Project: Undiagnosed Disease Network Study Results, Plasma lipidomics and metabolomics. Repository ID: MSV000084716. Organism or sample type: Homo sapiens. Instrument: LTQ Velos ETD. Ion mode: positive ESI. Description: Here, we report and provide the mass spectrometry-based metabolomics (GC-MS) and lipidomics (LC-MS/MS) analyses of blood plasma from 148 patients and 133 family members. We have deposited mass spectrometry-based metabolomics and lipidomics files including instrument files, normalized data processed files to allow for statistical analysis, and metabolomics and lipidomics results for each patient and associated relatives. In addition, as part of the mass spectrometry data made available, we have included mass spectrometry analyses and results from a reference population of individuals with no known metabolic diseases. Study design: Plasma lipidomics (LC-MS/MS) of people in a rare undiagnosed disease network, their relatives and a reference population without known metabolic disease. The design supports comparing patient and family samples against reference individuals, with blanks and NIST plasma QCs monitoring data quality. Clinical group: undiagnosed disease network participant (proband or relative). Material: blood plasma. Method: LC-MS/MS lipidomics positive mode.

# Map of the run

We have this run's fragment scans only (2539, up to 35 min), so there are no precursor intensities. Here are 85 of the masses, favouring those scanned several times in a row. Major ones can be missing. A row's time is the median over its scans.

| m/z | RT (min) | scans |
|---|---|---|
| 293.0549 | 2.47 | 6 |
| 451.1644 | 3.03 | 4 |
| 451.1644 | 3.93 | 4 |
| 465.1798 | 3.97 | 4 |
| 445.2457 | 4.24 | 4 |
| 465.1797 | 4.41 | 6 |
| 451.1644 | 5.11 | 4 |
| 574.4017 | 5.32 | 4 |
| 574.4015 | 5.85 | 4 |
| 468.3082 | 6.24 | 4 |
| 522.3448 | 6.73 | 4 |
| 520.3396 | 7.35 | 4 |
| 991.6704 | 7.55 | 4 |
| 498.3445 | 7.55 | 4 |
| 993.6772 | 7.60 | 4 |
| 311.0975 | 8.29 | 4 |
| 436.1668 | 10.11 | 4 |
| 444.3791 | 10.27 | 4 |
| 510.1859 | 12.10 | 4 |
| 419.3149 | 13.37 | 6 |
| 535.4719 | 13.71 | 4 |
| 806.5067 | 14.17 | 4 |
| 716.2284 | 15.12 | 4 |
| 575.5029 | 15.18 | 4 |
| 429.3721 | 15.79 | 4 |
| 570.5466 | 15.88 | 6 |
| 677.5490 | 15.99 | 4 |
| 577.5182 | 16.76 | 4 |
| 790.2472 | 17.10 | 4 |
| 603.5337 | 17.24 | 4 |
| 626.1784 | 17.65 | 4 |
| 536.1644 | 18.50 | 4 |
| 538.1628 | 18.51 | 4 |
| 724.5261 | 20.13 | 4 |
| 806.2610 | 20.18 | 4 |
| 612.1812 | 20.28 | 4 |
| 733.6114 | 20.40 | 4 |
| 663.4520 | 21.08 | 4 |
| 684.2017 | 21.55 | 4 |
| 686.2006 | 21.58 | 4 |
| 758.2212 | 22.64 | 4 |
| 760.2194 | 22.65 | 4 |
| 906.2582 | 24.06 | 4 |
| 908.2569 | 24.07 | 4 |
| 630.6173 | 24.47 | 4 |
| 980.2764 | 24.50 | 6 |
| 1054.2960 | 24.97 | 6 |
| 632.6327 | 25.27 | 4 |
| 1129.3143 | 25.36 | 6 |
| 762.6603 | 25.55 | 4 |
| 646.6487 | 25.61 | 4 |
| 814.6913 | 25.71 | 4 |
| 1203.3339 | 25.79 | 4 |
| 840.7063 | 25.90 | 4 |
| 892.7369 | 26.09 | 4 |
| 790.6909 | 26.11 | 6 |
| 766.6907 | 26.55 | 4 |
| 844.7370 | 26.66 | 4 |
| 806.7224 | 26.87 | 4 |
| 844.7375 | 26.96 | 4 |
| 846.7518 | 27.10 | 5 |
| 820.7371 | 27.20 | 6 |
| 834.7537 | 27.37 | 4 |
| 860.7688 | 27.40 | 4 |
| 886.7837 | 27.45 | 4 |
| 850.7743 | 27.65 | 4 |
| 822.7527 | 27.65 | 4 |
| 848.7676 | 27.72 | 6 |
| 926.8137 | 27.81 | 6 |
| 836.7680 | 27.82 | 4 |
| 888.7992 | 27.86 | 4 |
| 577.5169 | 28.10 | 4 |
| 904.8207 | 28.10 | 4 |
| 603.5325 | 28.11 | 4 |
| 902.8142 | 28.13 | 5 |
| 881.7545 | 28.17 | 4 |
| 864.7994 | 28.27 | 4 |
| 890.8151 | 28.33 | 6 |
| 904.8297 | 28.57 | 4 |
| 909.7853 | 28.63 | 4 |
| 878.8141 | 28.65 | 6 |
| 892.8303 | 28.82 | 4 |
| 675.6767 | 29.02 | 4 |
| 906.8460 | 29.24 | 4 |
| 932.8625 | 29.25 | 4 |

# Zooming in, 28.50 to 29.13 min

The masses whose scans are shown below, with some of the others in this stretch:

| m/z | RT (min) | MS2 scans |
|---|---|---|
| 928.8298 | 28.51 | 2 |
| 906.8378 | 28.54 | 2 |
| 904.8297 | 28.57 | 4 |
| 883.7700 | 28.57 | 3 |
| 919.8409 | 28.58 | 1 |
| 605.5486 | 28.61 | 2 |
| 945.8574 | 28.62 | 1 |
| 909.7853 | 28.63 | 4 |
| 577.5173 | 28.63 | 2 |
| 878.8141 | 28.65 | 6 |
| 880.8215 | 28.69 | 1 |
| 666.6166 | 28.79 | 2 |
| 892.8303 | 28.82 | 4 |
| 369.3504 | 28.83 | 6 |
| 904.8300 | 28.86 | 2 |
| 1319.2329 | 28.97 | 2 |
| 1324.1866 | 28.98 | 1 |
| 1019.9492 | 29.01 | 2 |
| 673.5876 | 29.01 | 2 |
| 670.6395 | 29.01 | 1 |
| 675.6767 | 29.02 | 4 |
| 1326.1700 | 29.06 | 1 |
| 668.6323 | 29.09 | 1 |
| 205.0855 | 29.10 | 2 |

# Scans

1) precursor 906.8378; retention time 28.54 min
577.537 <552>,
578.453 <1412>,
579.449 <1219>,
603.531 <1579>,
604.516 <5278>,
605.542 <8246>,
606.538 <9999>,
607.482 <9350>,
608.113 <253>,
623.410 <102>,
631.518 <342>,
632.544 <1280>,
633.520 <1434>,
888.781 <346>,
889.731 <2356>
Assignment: Ion formula C57H110NO6+; adduct and structure open. The selected precursor is its M+2 isotope peak.

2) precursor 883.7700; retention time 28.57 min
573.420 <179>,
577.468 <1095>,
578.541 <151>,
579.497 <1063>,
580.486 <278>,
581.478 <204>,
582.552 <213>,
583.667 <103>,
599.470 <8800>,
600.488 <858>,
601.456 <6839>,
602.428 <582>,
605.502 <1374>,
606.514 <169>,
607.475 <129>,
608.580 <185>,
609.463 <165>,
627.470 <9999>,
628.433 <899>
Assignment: Ion formula C55H104NaO6+; adduct and structure open. A better scan would help confirm this.

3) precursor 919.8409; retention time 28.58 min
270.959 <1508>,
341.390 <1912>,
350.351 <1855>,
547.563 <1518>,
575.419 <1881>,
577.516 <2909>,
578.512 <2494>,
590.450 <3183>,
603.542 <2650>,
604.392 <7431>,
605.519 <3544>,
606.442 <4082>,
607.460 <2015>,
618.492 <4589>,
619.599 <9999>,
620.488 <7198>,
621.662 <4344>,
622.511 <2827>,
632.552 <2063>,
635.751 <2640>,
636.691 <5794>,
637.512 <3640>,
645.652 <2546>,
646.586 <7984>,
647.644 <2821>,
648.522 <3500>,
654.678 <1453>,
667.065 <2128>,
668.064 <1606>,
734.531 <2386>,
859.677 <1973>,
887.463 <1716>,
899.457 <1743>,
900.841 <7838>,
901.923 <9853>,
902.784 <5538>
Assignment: Ion formula probably C57H111N2O6+. This ion alone may not settle the call.

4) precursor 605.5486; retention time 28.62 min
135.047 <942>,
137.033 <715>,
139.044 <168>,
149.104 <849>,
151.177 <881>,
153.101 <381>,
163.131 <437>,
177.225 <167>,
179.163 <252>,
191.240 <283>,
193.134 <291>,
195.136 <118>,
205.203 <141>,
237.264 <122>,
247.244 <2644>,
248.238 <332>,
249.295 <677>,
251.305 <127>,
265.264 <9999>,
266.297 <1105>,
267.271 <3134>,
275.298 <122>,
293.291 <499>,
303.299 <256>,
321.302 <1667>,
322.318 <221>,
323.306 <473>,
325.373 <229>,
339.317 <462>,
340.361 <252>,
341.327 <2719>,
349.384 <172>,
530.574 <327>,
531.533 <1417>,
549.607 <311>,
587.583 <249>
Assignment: Ion formula C39H73O4+; adduct and structure open. A better scan would help confirm this.

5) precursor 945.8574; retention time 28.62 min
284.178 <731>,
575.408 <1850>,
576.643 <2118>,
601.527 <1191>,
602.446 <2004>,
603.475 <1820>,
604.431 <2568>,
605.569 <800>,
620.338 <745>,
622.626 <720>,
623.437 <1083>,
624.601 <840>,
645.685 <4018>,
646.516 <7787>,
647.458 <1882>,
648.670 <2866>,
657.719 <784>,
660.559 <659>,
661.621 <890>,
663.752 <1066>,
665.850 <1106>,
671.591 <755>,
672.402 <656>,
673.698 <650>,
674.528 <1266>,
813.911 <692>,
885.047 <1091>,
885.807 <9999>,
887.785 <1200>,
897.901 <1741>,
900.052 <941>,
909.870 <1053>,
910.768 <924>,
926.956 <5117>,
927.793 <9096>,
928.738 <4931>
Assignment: Ion formula probably C59H113N2O6+. This ion alone may not settle the call.

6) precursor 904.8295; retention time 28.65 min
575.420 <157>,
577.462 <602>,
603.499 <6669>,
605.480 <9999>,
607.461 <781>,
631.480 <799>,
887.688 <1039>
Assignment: Ion formula probably C57H110NO6+. Some main peaks are unassigned, so the spectrum may be mixed.

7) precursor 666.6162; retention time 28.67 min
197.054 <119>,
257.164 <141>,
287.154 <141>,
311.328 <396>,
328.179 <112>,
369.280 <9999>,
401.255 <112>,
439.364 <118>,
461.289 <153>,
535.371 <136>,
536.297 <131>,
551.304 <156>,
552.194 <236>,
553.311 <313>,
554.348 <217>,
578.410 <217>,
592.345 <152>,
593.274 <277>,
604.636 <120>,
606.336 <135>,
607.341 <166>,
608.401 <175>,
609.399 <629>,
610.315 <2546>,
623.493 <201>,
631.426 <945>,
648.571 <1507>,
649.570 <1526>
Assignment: A weak lead: CE 18:2, C45H76O2, [M+NH4]+. A better scan would help confirm this. (p = 0.54).
Assigned peaks:
  369.280: C25H37O2+

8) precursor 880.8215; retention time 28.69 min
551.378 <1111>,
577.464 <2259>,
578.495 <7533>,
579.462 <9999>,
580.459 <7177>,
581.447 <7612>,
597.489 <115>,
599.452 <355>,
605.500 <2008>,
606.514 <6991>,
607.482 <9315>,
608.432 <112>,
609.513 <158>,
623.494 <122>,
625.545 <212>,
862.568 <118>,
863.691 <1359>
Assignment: Ion formula probably C55H108NO6+. The selected precursor is its M+2 isotope peak.

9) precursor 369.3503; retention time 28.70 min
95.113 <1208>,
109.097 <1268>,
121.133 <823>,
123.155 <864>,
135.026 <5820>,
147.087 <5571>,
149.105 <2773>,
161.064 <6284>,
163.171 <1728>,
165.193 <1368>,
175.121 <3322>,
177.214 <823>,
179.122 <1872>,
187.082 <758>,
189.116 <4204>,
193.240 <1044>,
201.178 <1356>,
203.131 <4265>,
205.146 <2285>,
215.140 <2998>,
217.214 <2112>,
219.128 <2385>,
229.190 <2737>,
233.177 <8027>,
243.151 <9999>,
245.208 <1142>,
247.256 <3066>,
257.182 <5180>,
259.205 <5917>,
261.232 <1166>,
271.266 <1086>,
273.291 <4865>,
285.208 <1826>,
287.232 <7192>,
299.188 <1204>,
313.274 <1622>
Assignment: Ion formula probably C27H45+. A better scan would help confirm this. Some main peaks are unassigned, so the spectrum may be mixed.

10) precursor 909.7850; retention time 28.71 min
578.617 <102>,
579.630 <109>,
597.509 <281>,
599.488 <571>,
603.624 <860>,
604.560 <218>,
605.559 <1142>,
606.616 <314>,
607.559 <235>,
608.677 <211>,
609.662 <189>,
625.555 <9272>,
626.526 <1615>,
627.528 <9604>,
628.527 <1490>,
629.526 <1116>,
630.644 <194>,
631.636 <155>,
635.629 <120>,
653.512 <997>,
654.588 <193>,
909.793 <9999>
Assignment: Ion formula C57H106NaO6+; adduct and structure open. A better scan would help confirm this.

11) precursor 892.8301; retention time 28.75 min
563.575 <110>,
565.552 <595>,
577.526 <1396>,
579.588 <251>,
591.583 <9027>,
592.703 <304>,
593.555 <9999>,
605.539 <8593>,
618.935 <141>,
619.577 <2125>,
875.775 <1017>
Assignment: Ion formula C56H110NO6+; adduct and structure open. A better scan would help confirm this.

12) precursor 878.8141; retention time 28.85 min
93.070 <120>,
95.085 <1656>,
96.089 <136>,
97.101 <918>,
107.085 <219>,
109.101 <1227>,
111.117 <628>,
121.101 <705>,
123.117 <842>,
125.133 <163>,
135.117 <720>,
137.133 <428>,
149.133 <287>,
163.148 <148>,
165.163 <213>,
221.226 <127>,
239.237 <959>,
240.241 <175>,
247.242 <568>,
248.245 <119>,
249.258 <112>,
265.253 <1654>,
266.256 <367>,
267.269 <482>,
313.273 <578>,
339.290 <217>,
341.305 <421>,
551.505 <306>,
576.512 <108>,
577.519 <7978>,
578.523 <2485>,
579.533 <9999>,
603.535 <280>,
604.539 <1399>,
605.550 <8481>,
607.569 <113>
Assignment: triacylglycerol; TG 52:1; C55H104O6; [M+NH4]+.
Assigned peaks:
  605.550: C39H73O4+
  579.533: C37H71O4+
  577.519: C37H69O4+
  341.305: C21H41O3+
  313.273: C19H37O3+
  267.269: C18H35O+
  265.253: C18H33O+
  247.242: C18H31+
  239.237: C16H31O+
  137.133: C10H17+
  135.117: C10H15+
  123.117: C9H15+
  121.101: C9H13+
  111.117: C8H15+
  109.101: C8H13+
  97.101: C7H13+
  95.085: C7H11+

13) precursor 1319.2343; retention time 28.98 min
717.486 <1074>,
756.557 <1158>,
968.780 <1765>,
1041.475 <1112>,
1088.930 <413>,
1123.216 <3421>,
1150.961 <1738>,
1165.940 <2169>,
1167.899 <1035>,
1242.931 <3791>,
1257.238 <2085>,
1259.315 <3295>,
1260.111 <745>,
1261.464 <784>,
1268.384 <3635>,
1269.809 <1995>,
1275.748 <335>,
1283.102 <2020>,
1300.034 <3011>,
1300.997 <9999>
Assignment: Ion formula C90H160NO4+; adduct and structure open. This ion alone may not settle the call. Some main peaks are unassigned, so the spectrum may be mixed.

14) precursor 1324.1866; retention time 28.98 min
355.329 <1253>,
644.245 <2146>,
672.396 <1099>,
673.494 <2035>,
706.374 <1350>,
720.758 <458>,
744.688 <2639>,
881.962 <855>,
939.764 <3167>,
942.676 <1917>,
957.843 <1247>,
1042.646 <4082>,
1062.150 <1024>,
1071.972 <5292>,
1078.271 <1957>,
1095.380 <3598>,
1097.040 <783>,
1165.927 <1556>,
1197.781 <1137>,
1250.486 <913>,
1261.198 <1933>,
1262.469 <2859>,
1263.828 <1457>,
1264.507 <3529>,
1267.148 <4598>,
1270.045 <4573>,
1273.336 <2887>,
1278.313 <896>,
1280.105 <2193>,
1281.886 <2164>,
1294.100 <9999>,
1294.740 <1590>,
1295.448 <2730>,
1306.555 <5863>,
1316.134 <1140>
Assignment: Ion formula probably C90H156NaO4+. This ion alone may not settle the call.

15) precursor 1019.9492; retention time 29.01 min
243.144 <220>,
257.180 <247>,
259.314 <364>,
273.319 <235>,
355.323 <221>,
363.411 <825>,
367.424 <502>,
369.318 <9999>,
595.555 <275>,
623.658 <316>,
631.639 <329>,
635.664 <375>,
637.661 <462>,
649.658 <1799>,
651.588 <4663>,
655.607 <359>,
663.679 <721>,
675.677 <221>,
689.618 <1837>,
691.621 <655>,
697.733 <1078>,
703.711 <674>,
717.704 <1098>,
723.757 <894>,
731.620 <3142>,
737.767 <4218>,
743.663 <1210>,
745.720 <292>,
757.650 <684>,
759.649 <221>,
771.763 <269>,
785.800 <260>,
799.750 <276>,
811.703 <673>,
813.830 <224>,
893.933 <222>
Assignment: Ion formula probably C72H123O2+. A better scan would help confirm this.

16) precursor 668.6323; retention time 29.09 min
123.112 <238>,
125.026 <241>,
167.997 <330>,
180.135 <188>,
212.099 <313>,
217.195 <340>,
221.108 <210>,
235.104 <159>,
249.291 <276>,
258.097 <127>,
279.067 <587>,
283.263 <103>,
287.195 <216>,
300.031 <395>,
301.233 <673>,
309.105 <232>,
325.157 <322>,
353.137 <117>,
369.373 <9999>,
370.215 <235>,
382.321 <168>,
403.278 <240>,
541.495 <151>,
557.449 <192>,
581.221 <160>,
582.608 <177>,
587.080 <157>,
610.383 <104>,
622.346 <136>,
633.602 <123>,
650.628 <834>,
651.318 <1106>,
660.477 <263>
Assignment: Ion formula probably C45H82NO2+. (p = 0.54).
Assigned peaks:
  369.373: C24H49O2+

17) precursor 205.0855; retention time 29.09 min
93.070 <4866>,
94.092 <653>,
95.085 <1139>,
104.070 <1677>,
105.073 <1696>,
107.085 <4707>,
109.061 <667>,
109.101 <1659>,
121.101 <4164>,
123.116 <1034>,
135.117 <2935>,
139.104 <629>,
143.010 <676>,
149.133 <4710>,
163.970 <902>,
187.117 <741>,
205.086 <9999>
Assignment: Ion formula C12H13O3+; adduct and structure open.

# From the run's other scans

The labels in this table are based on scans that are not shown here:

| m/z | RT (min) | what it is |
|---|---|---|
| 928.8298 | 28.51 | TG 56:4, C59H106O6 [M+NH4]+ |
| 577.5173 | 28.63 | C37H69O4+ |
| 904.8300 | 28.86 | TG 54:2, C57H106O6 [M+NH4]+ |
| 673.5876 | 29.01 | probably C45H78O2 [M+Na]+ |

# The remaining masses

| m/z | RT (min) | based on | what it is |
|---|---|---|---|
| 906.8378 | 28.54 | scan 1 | perhaps an isotope peak of C57H110NO6+ |
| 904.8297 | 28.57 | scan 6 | tentatively C57H110NO6+ (the spectrum may be mixed) |
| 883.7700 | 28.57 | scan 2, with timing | probably [M+Na]+ of the molecule that gives 878.8141 (TG 52:1) |
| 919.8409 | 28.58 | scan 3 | tentatively C57H111N2O6+ |
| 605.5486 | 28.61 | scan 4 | probably C39H73O4+ |
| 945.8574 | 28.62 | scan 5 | tentatively C59H113N2O6+ |
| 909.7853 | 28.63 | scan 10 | probably C57H106NaO6+ |
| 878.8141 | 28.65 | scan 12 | TG 52:1, C55H104O6 [M+NH4]+ |
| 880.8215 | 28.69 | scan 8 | perhaps an isotope peak of C55H108NO6+ |
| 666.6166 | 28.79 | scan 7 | tentatively CE 18:2, C45H76O2 [M+NH4]+ |
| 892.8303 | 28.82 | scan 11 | probably C56H110NO6+ |
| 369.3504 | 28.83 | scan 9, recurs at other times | tentatively C27H45+ (the spectrum may be mixed) (perhaps background, or a peak's tail) |
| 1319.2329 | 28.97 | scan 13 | probably C90H160NO4+ (the spectrum may be mixed) |
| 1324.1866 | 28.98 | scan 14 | tentatively C90H156NaO4+ |
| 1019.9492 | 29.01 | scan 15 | tentatively C72H123O2+ |
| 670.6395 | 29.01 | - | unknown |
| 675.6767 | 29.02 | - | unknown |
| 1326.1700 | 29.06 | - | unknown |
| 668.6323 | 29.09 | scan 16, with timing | probably [M+NH4]+ of the molecule that gives 673.5876 (C45H78O2) |
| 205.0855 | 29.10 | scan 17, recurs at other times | probably C12H13O3+ (perhaps background, or a peak's tail) |

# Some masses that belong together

- At 28.65 min, 2 masses probably come from one molecule, TG 52:1 (C55H104O6): 878.8141 [M+NH4]+ and 883.7700 [M+Na]+.
- At 29.01 min, 2 masses probably come from one molecule, C45H78O2: 673.5876 [M+Na]+ and 668.6323 [M+NH4]+.